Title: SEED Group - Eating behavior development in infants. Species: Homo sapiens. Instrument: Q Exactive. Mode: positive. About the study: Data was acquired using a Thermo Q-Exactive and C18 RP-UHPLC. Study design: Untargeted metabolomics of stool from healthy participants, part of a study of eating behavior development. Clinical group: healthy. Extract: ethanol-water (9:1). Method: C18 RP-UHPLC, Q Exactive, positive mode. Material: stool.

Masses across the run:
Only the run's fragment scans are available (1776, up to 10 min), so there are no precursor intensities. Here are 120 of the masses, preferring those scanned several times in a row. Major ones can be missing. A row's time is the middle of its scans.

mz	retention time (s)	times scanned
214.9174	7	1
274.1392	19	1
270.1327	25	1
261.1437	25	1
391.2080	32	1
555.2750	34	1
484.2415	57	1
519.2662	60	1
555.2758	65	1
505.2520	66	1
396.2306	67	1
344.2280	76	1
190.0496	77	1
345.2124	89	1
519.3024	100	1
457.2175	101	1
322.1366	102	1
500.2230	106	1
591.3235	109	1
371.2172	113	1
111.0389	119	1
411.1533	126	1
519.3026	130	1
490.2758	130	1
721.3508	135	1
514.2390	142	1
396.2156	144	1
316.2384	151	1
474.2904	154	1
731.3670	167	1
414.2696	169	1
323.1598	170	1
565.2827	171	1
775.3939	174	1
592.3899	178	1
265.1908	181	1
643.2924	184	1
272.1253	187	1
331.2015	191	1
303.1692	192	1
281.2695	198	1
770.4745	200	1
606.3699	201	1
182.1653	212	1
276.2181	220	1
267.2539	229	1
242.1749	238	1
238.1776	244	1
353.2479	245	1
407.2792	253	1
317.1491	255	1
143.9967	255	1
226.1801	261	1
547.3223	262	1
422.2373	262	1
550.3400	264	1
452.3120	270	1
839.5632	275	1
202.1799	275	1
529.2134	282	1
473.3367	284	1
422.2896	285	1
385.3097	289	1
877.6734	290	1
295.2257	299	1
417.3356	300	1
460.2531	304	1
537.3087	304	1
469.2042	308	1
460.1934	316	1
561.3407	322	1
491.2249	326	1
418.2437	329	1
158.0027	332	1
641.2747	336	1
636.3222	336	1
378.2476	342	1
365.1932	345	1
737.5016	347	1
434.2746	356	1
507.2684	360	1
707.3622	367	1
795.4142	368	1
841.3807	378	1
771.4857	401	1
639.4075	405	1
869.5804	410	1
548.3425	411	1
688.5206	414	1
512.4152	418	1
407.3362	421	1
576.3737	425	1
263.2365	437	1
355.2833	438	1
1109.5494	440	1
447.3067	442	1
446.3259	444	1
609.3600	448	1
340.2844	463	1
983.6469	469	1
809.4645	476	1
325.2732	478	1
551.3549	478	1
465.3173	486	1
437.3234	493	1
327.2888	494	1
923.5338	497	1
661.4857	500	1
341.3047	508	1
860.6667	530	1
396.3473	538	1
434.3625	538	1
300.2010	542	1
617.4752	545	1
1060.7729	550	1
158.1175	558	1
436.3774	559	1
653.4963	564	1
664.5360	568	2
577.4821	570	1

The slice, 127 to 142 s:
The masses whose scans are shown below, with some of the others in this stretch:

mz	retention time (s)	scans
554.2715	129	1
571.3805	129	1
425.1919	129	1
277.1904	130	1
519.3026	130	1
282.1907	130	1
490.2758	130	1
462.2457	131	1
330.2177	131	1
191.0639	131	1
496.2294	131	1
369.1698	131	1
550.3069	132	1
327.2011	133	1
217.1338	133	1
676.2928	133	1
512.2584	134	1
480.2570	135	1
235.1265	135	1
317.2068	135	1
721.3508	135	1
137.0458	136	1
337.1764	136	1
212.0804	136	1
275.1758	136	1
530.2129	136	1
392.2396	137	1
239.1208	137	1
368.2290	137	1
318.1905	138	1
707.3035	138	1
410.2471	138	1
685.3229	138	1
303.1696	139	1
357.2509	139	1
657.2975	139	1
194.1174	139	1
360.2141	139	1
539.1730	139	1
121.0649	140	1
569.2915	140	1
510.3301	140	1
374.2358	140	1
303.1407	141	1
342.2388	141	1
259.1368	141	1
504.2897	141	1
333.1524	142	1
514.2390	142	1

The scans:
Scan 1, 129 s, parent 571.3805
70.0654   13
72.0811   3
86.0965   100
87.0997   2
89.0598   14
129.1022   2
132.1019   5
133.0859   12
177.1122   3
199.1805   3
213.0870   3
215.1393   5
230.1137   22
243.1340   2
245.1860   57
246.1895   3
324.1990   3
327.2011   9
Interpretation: By mass alone: 133.0859 C6H13O3+, 89.0598 C4H9O2+, 86.0965 C5H12N+, 70.0654 C4H8N+. Possible markers: 86.0965 (leucine or isoleucine immonium).

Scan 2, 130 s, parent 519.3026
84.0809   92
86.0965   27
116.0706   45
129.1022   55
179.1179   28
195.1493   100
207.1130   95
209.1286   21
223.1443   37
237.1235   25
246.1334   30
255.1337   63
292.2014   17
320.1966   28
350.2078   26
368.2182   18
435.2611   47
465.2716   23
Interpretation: C23H43N4O9+; most likely C23H42N4O9 as [M+H]+. No structure assigned. Estimated probability 0.79.
Peaks:
  84.0809: C5H10N+
  86.0965: C5H12N+
  116.0706: C5H10NO2+
  129.1022: C6H13N2O+
  179.1179: C10H15N2O+
  195.1493: C11H19N2O+
  207.1130: C11H15N2O2+
  209.1286: C11H17N2O2+
  223.1443: C12H19N2O2+
  237.1235: C12H17N2O3+
  246.1334: C11H20NO5+
  255.1337: C12H19N2O4+
  292.2014: C16H26N3O2+
  320.1966: C19H28O4+•
  350.2078: C20H30O5+•
  368.2182: C18H30N3O5+
  465.2716: C23H37N4O6+

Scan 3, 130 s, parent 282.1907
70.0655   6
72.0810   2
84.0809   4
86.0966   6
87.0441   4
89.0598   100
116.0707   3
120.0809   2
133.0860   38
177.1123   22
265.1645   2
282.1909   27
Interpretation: Likely 18-Crown-6, C1COCCOCCOCCOCCOCCO1 (C12H24O6, [M+NH4]+). Estimated probability 0.79. Class: Organooxygen compounds.
Candidates for C12H24O6 [M+NH4]+, with the chance of each:
  18-Crown-6, C1COCCOCCOCCOCCOCCO1 (79%)
  other (21%)
Peaks:
  89.0598: C4H9O2+
  133.0860: C6H13O3+
  177.1123: C8H17O4+
  282.1909: C12H28NO6+ precursor

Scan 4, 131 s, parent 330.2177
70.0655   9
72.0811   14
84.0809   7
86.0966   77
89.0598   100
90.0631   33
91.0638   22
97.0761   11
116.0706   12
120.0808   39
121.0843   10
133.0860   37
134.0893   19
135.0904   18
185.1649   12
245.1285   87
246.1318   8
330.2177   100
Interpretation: By mass alone: 120.0808 C8H10N+, 116.0706 C5H10NO2+, 97.0761 C5H9N2+, 89.0598 C4H9O2+, 86.0966 C5H12N+, 84.0809 C5H10N+, 72.0811 C4H10N+, 70.0655 C4H8N+. Possible markers: 120.0808 (phenylalanine immonium), 89.0598 (polyethylene glycol unit), 86.0966 (leucine or isoleucine immonium).

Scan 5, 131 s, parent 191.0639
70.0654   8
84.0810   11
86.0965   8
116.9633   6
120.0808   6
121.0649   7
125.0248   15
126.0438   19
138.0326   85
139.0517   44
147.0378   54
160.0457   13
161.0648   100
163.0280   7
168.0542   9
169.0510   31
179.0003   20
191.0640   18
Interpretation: Unknown.

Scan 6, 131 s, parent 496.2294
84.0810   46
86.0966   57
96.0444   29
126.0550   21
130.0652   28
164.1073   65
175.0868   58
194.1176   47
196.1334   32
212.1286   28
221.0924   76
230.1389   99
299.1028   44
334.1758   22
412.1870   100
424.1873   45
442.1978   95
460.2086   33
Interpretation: C23H34N3O9+; most likely C23H33N3O9 as [M+H]+. No structure assigned. Estimated probability 0.80.
Candidates for C23H33N3O9 [M+H]+, with the chance of each:
  CC(C)CC(NCC(=O)C(O)C(O)C(O)CO)C(=O)NC(Cc1c[nH]c2ccc(O)cc12)C(=O)O (in silico) (8%)
  CCC(C)C(NCC(=O)C(O)C(O)C(O)CO)C(=O)NC(Cc1c[nH]c2ccc(O)cc12)C(=O)O (in silico) (7%)
  other (85%)
Peaks:
  84.0810: C5H10N+
  86.0966: C5H12N+
  96.0444: C5H6NO+
  126.0550: C6H8NO2+
  130.0652: C9H8N+
  164.1073: C10H14NO+
  175.0868: C10H11N2O+
  194.1176: C11H16NO2+
  196.1334: C11H18NO2+
  212.1286: C11H18NO3+
  221.0924: C11H13N2O3+
  230.1389: C11H20NO4+
  334.1758: C17H24N3O4+
  412.1870: C22H26N3O5+
  424.1873: C23H26N3O5+
  442.1978: C23H28N3O6+
  460.2086: C23H30N3O7+

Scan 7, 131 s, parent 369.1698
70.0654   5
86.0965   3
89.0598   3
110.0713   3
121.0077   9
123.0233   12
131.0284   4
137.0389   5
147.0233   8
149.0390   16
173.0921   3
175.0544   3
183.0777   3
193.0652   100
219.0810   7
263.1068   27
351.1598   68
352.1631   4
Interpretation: Mass differences fit H2O to 351.1598. By mass alone: 70.0654 C4H8N+.

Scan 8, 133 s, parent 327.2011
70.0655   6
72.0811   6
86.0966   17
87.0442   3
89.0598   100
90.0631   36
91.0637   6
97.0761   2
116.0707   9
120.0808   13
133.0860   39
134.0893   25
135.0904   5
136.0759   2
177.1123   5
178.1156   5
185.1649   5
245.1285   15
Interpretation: By mass alone: 133.0860 C6H13O3+, 120.0808 C8H10N+, 116.0707 C5H10NO2+, 89.0598 C4H9O2+, 86.0966 C5H12N+, 72.0811 C4H10N+, 70.0655 C4H8N+. Possible markers: 133.0860 (polyethylene glycol unit), 89.0598 (polyethylene glycol unit), 86.0966 (leucine or isoleucine immonium).

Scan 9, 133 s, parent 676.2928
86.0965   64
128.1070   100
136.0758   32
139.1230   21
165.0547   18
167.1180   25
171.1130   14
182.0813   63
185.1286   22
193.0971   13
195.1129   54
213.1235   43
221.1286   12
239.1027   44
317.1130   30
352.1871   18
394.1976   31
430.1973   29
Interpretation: Mass differences fit C12H20O10 to 352.1871. By mass alone: 171.1130 C8H15N2O2+, 167.1180 C9H15N2O+, 139.1230 C8H15N2+, 136.0758 C8H10NO+, 128.1070 C7H14NO+, 86.0965 C5H12N+. Possible markers: 136.0758 (tyrosine immonium), 86.0965 (leucine or isoleucine immonium).

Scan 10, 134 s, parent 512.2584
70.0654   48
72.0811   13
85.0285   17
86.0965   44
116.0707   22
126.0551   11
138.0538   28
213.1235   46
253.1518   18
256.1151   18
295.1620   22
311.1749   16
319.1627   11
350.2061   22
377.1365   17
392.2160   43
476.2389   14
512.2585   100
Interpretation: Ion formula probably C22H39N3NaO9+. A better scan would help confirm this. Estimated probability 0.53.
Peaks:
  70.0654: C4H8N+
  72.0811: C4H10N+
  85.0285: C4H5O2+
  86.0965: C5H12N+
  116.0707: C5H10NO2+
  126.0551: C6H8NO2+
  213.1235: C10H17N2O3+
  253.1518: C11H22N2NaO3+
  295.1620: C13H24N2NaO4+
  311.1749: C19H23N2O2+
  319.1627: C15H24N2NaO4+
  350.2061: C16H29N3NaO4+
  512.2585: C22H39N3NaO9+ precursor

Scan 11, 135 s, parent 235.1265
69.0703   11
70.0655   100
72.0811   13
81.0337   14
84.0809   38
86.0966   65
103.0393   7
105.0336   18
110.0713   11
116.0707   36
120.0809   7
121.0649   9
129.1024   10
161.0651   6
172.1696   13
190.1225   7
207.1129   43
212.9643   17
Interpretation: By mass alone: 120.0809 C8H10N+, 110.0713 C5H8N3+, 84.0809 C5H10N+, 72.0811 C4H10N+, 70.0655 C4H8N+, 69.0703 C5H9+. Possible markers: 84.0809 (lysine or pipecolate immonium), 70.0655 (proline immonium).

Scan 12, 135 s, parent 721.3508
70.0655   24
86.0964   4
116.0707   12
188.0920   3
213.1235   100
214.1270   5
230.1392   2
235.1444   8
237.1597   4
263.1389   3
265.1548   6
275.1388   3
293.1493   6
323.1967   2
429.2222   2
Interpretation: By mass alone: 116.0707 C5H10NO2+, 70.0655 C4H8N+. Possible markers: 70.0655 (proline immonium).

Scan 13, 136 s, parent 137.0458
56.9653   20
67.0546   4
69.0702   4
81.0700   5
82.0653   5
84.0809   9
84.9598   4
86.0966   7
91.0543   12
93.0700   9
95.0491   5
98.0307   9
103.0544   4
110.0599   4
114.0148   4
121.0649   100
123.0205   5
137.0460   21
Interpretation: Ion formula probably C5H5N4O+. Much of the strong signal is not assigned to this ion.

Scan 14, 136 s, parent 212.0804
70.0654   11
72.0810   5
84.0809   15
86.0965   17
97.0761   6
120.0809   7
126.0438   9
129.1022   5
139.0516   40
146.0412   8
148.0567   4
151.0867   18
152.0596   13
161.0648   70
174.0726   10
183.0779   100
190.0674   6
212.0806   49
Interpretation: Mass differences fit C2H4O2 to 152.0596. By mass alone: 151.0867 C8H11N2O+, 129.1022 C6H13N2O+, 120.0809 C8H10N+, 97.0761 C5H9N2+, 70.0654 C4H8N+.

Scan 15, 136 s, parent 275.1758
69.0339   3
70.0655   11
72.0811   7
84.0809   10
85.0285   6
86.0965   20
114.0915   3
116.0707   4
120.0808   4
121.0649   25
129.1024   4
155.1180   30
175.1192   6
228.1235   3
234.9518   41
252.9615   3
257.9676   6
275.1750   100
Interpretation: Ion formula probably C16H23N2O2+. Estimated probability 0.51.
Peaks:
  69.0339: C4H5O+
  70.0655: C4H8N+
  72.0811: C4H10N+
  84.0809: C5H10N+
  85.0285: C4H5O2+
  86.0965: C5H12N+
  114.0915: C6H12NO+
  116.0707: C5H10NO2+
  120.0808: C8H10N+
  121.0649: C8H9O+
  129.1024: C6H13N2O+
  155.1180: C8H15N2O+
  275.1750: C16H23N2O2+ precursor

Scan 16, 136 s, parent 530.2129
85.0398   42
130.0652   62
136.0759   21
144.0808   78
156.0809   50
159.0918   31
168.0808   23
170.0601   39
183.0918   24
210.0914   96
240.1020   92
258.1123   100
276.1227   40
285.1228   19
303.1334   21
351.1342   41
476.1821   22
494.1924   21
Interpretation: C26H32N3O9+; most likely C26H31N3O9 as [M+H]+. No structure assigned. Estimated probability 0.82.
Candidates for C26H31N3O9 [M+H]+, with the chance of each:
  NC(Cc1cn(C2OC(CO)C(O)C(O)C2O)c2ccccc12)C(=O)NC(Cc1ccc(O)cc1)C(=O)O (in silico) (6%)
  NC(Cc1c(C2OC(CO)C(O)C(O)C2O)[nH]c2ccccc12)C(=O)NC(Cc1ccc(O)cc1)C(=O)O (in silico) (5%)
  other (89%)
Peaks:
  85.0398: C3H5N2O+
  130.0652: C9H8N+
  136.0759: C8H10NO+
  144.0808: C10H10N+
  156.0809: C11H10N+
  159.0918: C10H11N2+
  168.0808: C12H10N+
  170.0601: C11H8NO+
  183.0918: C12H11N2+
  210.0914: C14H12NO+
  240.1020: C15H14NO2+
  258.1123: C15H16NO3+
  276.1227: C15H18NO4+
  285.1228: C16H17N2O3+
  303.1334: C16H19N2O4+
  351.1342: C20H19N2O4+
  476.1821: C26H26N3O6+
  494.1924: C26H28N3O7+

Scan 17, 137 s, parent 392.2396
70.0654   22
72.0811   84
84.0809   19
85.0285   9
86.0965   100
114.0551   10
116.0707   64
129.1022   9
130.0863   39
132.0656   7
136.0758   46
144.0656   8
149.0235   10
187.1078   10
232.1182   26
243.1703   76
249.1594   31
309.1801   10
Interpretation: Ion formula probably C17H34N3O7+. This ion alone may not settle the call. Estimated probability 0.65.
Peaks:
  70.0654: C4H8N+
  72.0811: C4H10N+
  84.0809: C5H10N+
  85.0285: C4H5O2+
  86.0965: C5H12N+
  114.0551: C5H8NO2+
  116.0707: C5H10NO2+
  129.1022: C6H13N2O+
  130.0863: C6H12NO2+
  132.0656: C5H10NO3+
  136.0758: C8H10NO+
  144.0656: C6H10NO3+
  149.0235: C8H5O3+
  187.1078: C8H15N2O3+
  232.1182: C10H18NO5+
  243.1703: C12H23N2O3+
  249.1594: C14H21N2O2+
  309.1801: C16H25N2O4+

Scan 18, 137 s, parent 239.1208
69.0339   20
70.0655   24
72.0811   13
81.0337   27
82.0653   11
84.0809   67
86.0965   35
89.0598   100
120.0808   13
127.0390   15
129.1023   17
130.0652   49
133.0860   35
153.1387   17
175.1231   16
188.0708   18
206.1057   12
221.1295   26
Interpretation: By mass alone: 153.1387 C9H17N2+, 129.1023 C6H13N2O+, 120.0808 C8H10N+, 86.0965 C5H12N+, 84.0809 C5H10N+, 82.0653 C5H8N+, 81.0337 C5H5O+, 72.0811 C4H10N+, 70.0655 C4H8N+, 69.0339 C4H5O+. Possible markers: 86.0965 (leucine or isoleucine immonium), 84.0809 (lysine or pipecolate immonium), 70.0655 (proline immonium).

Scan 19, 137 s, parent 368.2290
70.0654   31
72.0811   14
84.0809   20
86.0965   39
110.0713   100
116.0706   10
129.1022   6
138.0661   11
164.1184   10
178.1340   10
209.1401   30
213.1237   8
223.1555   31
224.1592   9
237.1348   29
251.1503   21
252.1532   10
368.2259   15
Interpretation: C17H30N5O4+; most likely C17H29N5O4 as [M+H]+. No structure assigned. Estimated probability 0.95.
Candidates for C17H29N5O4 [M+H]+, with the chance of each:
  CC(C)CC(NC(=O)C(NC(=O)C(N)Cc1cnc[nH]1)C(C)C)C(=O)O (12%)
  CCC(C)C(NC(=O)C(NC(=O)C(N)Cc1cnc[nH]1)C(C)C)C(=O)O (9%)
  other (79%)
Peaks:
  70.0654: C4H8N+
  72.0811: C4H10N+
  84.0809: C5H10N+
  86.0965: C5H12N+
  110.0713: C5H8N3+
  116.0706: C5H10NO2+
  129.1022: C6H13N2O+
  138.0661: C6H8N3O+
  164.1184: C9H14N3+
  178.1340: C10H16N3+
  209.1401: C10H17N4O+
  213.1237: C10H17N2O3+
  223.1555: C11H19N4O+
  237.1348: C11H17N4O2+
  251.1503: C12H19N4O2+
  368.2259: C17H30N5O4+ precursor

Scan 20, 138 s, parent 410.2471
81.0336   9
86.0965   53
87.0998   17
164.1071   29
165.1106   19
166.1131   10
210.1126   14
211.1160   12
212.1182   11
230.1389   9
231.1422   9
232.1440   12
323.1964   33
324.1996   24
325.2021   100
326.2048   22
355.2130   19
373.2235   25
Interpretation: By mass alone: 164.1071 C10H14NO+, 86.0965 C5H12N+, 81.0336 C5H5O+. Possible markers: 86.0965 (leucine or isoleucine immonium).

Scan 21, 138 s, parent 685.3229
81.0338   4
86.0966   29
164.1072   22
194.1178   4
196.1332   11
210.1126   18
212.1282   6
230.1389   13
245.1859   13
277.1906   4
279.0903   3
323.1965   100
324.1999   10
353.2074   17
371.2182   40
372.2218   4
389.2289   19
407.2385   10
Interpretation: By mass alone: 164.1072 C10H14NO+, 86.0966 C5H12N+. Possible markers: 86.0966 (leucine or isoleucine immonium).

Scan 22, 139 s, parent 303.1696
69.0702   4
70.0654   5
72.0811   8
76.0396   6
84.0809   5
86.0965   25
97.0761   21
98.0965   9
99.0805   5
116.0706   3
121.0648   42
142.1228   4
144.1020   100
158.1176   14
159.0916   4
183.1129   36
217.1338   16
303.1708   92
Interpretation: C17H23N2O3+; most likely C17H22N2O3 as [M+H]+. No structure assigned. A better scan would help confirm this. Estimated probability 0.71.
Peaks:
  69.0702: C5H9+
  70.0654: C4H8N+
  72.0811: C4H10N+
  76.0396: C2H6NO2+
  84.0809: C5H10N+
  86.0965: C5H12N+
  97.0761: C5H9N2+
  98.0965: C6H12N+
  121.0648: C8H9O+
  144.1020: C7H14NO2+
  158.1176: C8H16NO2+
  183.1129: C9H15N2O2+
  217.1338: C13H17N2O+
  303.1708: C17H23N2O3+ precursor

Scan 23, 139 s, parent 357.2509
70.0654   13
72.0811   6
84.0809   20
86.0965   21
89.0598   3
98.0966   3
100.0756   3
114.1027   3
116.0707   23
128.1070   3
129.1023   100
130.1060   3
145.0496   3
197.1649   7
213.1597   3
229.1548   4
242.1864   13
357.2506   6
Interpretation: Tentatively Lys-Leu-Pro, CC(C)CC(NC(=O)C(N)CCCCN)C(=O)N1CCCC1C(=O)O or a related isomer (C17H32N4O4, [M+H]+). Estimated probability 0.51. Class: Carboxylic acids and derivatives.
Candidates for C17H32N4O4 [M+H]+, with the chance of each:
  Lys-Leu-Pro, CC(C)CC(NC(=O)C(N)CCCCN)C(=O)N1CCCC1C(=O)O (11%)
  Lys-Ile-Pro, CCC(C)C(NC(=O)C(N)CCCCN)C(=O)N1CCCC1C(=O)O (11%)
  other (78%)
Peaks:
  70.0654: C4H8N+
  72.0811: C4H10N+
  84.0809: C5H10N+
  86.0965: C5H12N+
  116.0707: C5H10NO2+
  129.1023: C6H13N2O+
  197.1649: C11H21N2O+
  229.1548: C11H21N2O3+
  242.1864: C12H24N3O2+
  357.2506: C17H33N4O4+ precursor

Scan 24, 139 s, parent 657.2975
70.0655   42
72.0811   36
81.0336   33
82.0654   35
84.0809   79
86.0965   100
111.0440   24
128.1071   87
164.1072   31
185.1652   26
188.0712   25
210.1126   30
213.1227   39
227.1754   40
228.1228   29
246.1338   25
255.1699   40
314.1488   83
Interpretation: By mass alone: 164.1072 C10H14NO+, 128.1071 C7H14NO+, 111.0440 C6H7O2+, 86.0965 C5H12N+, 84.0809 C5H10N+, 82.0654 C5H8N+, 81.0336 C5H5O+, 72.0811 C4H10N+, 70.0655 C4H8N+. Possible markers: 86.0965 (leucine or isoleucine immonium), 84.0809 (lysine or pipecolate immonium), 70.0655 (proline immonium).

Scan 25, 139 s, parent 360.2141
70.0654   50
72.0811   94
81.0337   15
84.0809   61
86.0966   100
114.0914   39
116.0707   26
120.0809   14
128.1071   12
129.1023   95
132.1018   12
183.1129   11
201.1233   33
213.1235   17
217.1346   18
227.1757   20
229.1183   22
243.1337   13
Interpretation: Ion formula probably C16H30N3O6+. A better scan would help confirm this. Estimated probability 0.71.
Candidates for C16H29N3O6 [M+H]+, with the chance of each:
  Glu-Ile-Val, CCC(C)C(NC(=O)C(N)CCC(=O)O)C(=O)NC(C(=O)O)C(C)C (22%)
  Glu-Leu-Val, CC(C)CC(NC(=O)C(N)CCC(=O)O)C(=O)NC(C(=O)O)C(C)C (5%)
  other (73%)
Peaks:
  70.0654: C4H8N+
  72.0811: C4H10N+
  81.0337: C5H5O+
  84.0809: C5H10N+
  86.0966: C5H12N+
  114.0914: C6H12NO+
  116.0707: C5H10NO2+
  120.0809: C8H10N+
  128.1071: C7H14NO+
  129.1023: C6H13N2O+
  132.1018: C6H14NO2+
  183.1129: C9H15N2O2+
  201.1233: C9H17N2O3+
  213.1235: C10H17N2O3+
  217.1346: C13H17N2O+
  227.1757: C12H23N2O2+
  229.1183: C10H17N2O4+
  243.1337: C11H19N2O4+

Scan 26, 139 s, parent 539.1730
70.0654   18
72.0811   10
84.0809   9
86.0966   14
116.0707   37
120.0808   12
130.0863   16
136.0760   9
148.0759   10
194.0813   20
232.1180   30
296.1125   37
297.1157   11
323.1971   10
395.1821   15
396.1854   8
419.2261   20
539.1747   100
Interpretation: By mass alone: 136.0760 C8H10NO+, 130.0863 C6H12NO2+, 120.0808 C8H10N+, 116.0707 C5H10NO2+, 86.0966 C5H12N+, 84.0809 C5H10N+, 72.0811 C4H10N+, 70.0654 C4H8N+. Possible markers: 136.0760 (tyrosine immonium), 120.0808 (phenylalanine immonium), 86.0966 (leucine or isoleucine immonium).

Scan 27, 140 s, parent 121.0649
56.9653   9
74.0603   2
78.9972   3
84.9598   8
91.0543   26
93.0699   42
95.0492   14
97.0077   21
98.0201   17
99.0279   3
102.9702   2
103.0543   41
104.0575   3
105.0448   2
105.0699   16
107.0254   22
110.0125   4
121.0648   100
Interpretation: Ion formula C8H9O+; adduct and structure open. A better scan would help confirm this. Estimated probability 0.98.
Peaks:
  91.0543: C7H7+
  93.0699: C7H9+
  95.0492: C6H7O+
  103.0543: C8H7+
  121.0648: C8H9O+ precursor

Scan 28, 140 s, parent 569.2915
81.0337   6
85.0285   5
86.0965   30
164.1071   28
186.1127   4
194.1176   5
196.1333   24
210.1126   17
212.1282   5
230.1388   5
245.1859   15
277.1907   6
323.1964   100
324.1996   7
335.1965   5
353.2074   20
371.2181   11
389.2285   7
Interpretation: Mass differences fit C12H20O10 to 245.1859. By mass alone: 164.1071 C10H14NO+, 86.0965 C5H12N+, 85.0285 C4H5O2+, 81.0337 C5H5O+. Possible markers: 86.0965 (leucine or isoleucine immonium).

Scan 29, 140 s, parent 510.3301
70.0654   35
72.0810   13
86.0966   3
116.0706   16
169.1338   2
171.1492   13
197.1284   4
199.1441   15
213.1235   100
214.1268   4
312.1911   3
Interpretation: Tentatively CC(C)C(N)C(=O)NC(C(=O)NC(C(=O)N1CCCC1C(=O)N1CCCC1C(=O)O)C(C)C)C(C)C or a related isomer (C25H43N5O6, [M+H]+). Estimated probability 0.66. Class: Polypeptides.
Peaks:
  70.0654: C4H8N+
  72.0810: C4H10N+
  116.0706: C5H10NO2+
  171.1492: C9H19N2O+
  197.1284: C10H17N2O2+
  199.1441: C10H19N2O2+
  213.1235: C10H17N2O3+

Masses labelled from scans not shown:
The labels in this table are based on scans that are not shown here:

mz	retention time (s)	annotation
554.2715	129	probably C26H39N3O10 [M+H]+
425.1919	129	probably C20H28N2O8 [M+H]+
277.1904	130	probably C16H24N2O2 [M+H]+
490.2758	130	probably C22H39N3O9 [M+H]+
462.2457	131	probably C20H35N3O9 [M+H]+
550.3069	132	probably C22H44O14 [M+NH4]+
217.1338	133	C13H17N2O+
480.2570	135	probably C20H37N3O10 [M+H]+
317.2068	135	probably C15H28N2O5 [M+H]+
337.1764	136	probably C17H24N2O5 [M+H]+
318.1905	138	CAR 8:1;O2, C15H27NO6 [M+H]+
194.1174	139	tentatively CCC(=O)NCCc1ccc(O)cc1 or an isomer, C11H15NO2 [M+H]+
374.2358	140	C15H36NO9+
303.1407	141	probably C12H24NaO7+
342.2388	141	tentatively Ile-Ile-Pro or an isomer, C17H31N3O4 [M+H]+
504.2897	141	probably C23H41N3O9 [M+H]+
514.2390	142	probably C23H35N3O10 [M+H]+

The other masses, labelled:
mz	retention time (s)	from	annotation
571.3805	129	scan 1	unlabelled
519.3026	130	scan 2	probably C23H42N4O9 [M+H]+
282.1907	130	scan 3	likely 18-Crown-6, C12H24O6 [M+NH4]+, usually a lab contaminant
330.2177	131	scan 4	unlabelled
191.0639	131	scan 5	unlabelled
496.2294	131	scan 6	probably C23H33N3O9 [M+H]+
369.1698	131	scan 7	unlabelled
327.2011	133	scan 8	unlabelled
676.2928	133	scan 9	unlabelled
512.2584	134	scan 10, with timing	probably [M+Na]+ of the molecule that gives 490.2758 (C22H39N3O9)
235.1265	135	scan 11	unlabelled
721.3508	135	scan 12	unlabelled
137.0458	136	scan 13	tentatively C5H5N4O+ (the spectrum may be mixed)
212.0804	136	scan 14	unlabelled
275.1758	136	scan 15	tentatively C16H23N2O2+
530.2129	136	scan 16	probably C26H31N3O9 [M+H]+
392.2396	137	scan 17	tentatively C17H34N3O7+
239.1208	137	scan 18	unlabelled
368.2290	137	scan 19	probably C17H29N5O4 [M+H]+
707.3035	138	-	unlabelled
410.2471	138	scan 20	unlabelled
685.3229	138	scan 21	unlabelled
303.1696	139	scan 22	probably C17H22N2O3 [M+H]+
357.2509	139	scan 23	tentatively Lys-Leu-Pro or an isomer, C17H32N4O4 [M+H]+
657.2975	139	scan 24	unlabelled
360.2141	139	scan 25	tentatively C16H30N3O6+
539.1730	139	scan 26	unlabelled
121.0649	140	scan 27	probably C8H9O+
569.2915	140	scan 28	unlabelled
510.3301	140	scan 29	tentatively CC(C)C(N)C(=O)NC(C(=O)NC(C(=O)N1CCCC1C(=O)N1CCCC1C(=O)O)C(C)C)C(C)C or an isomer, C25H43N5O6 [M+H]+
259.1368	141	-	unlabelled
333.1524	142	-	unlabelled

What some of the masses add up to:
- At 130 s, 2 masses probably come from one molecule, C22H39N3O9: 490.2758 [M+H]+ and 512.2584 [M+Na]+.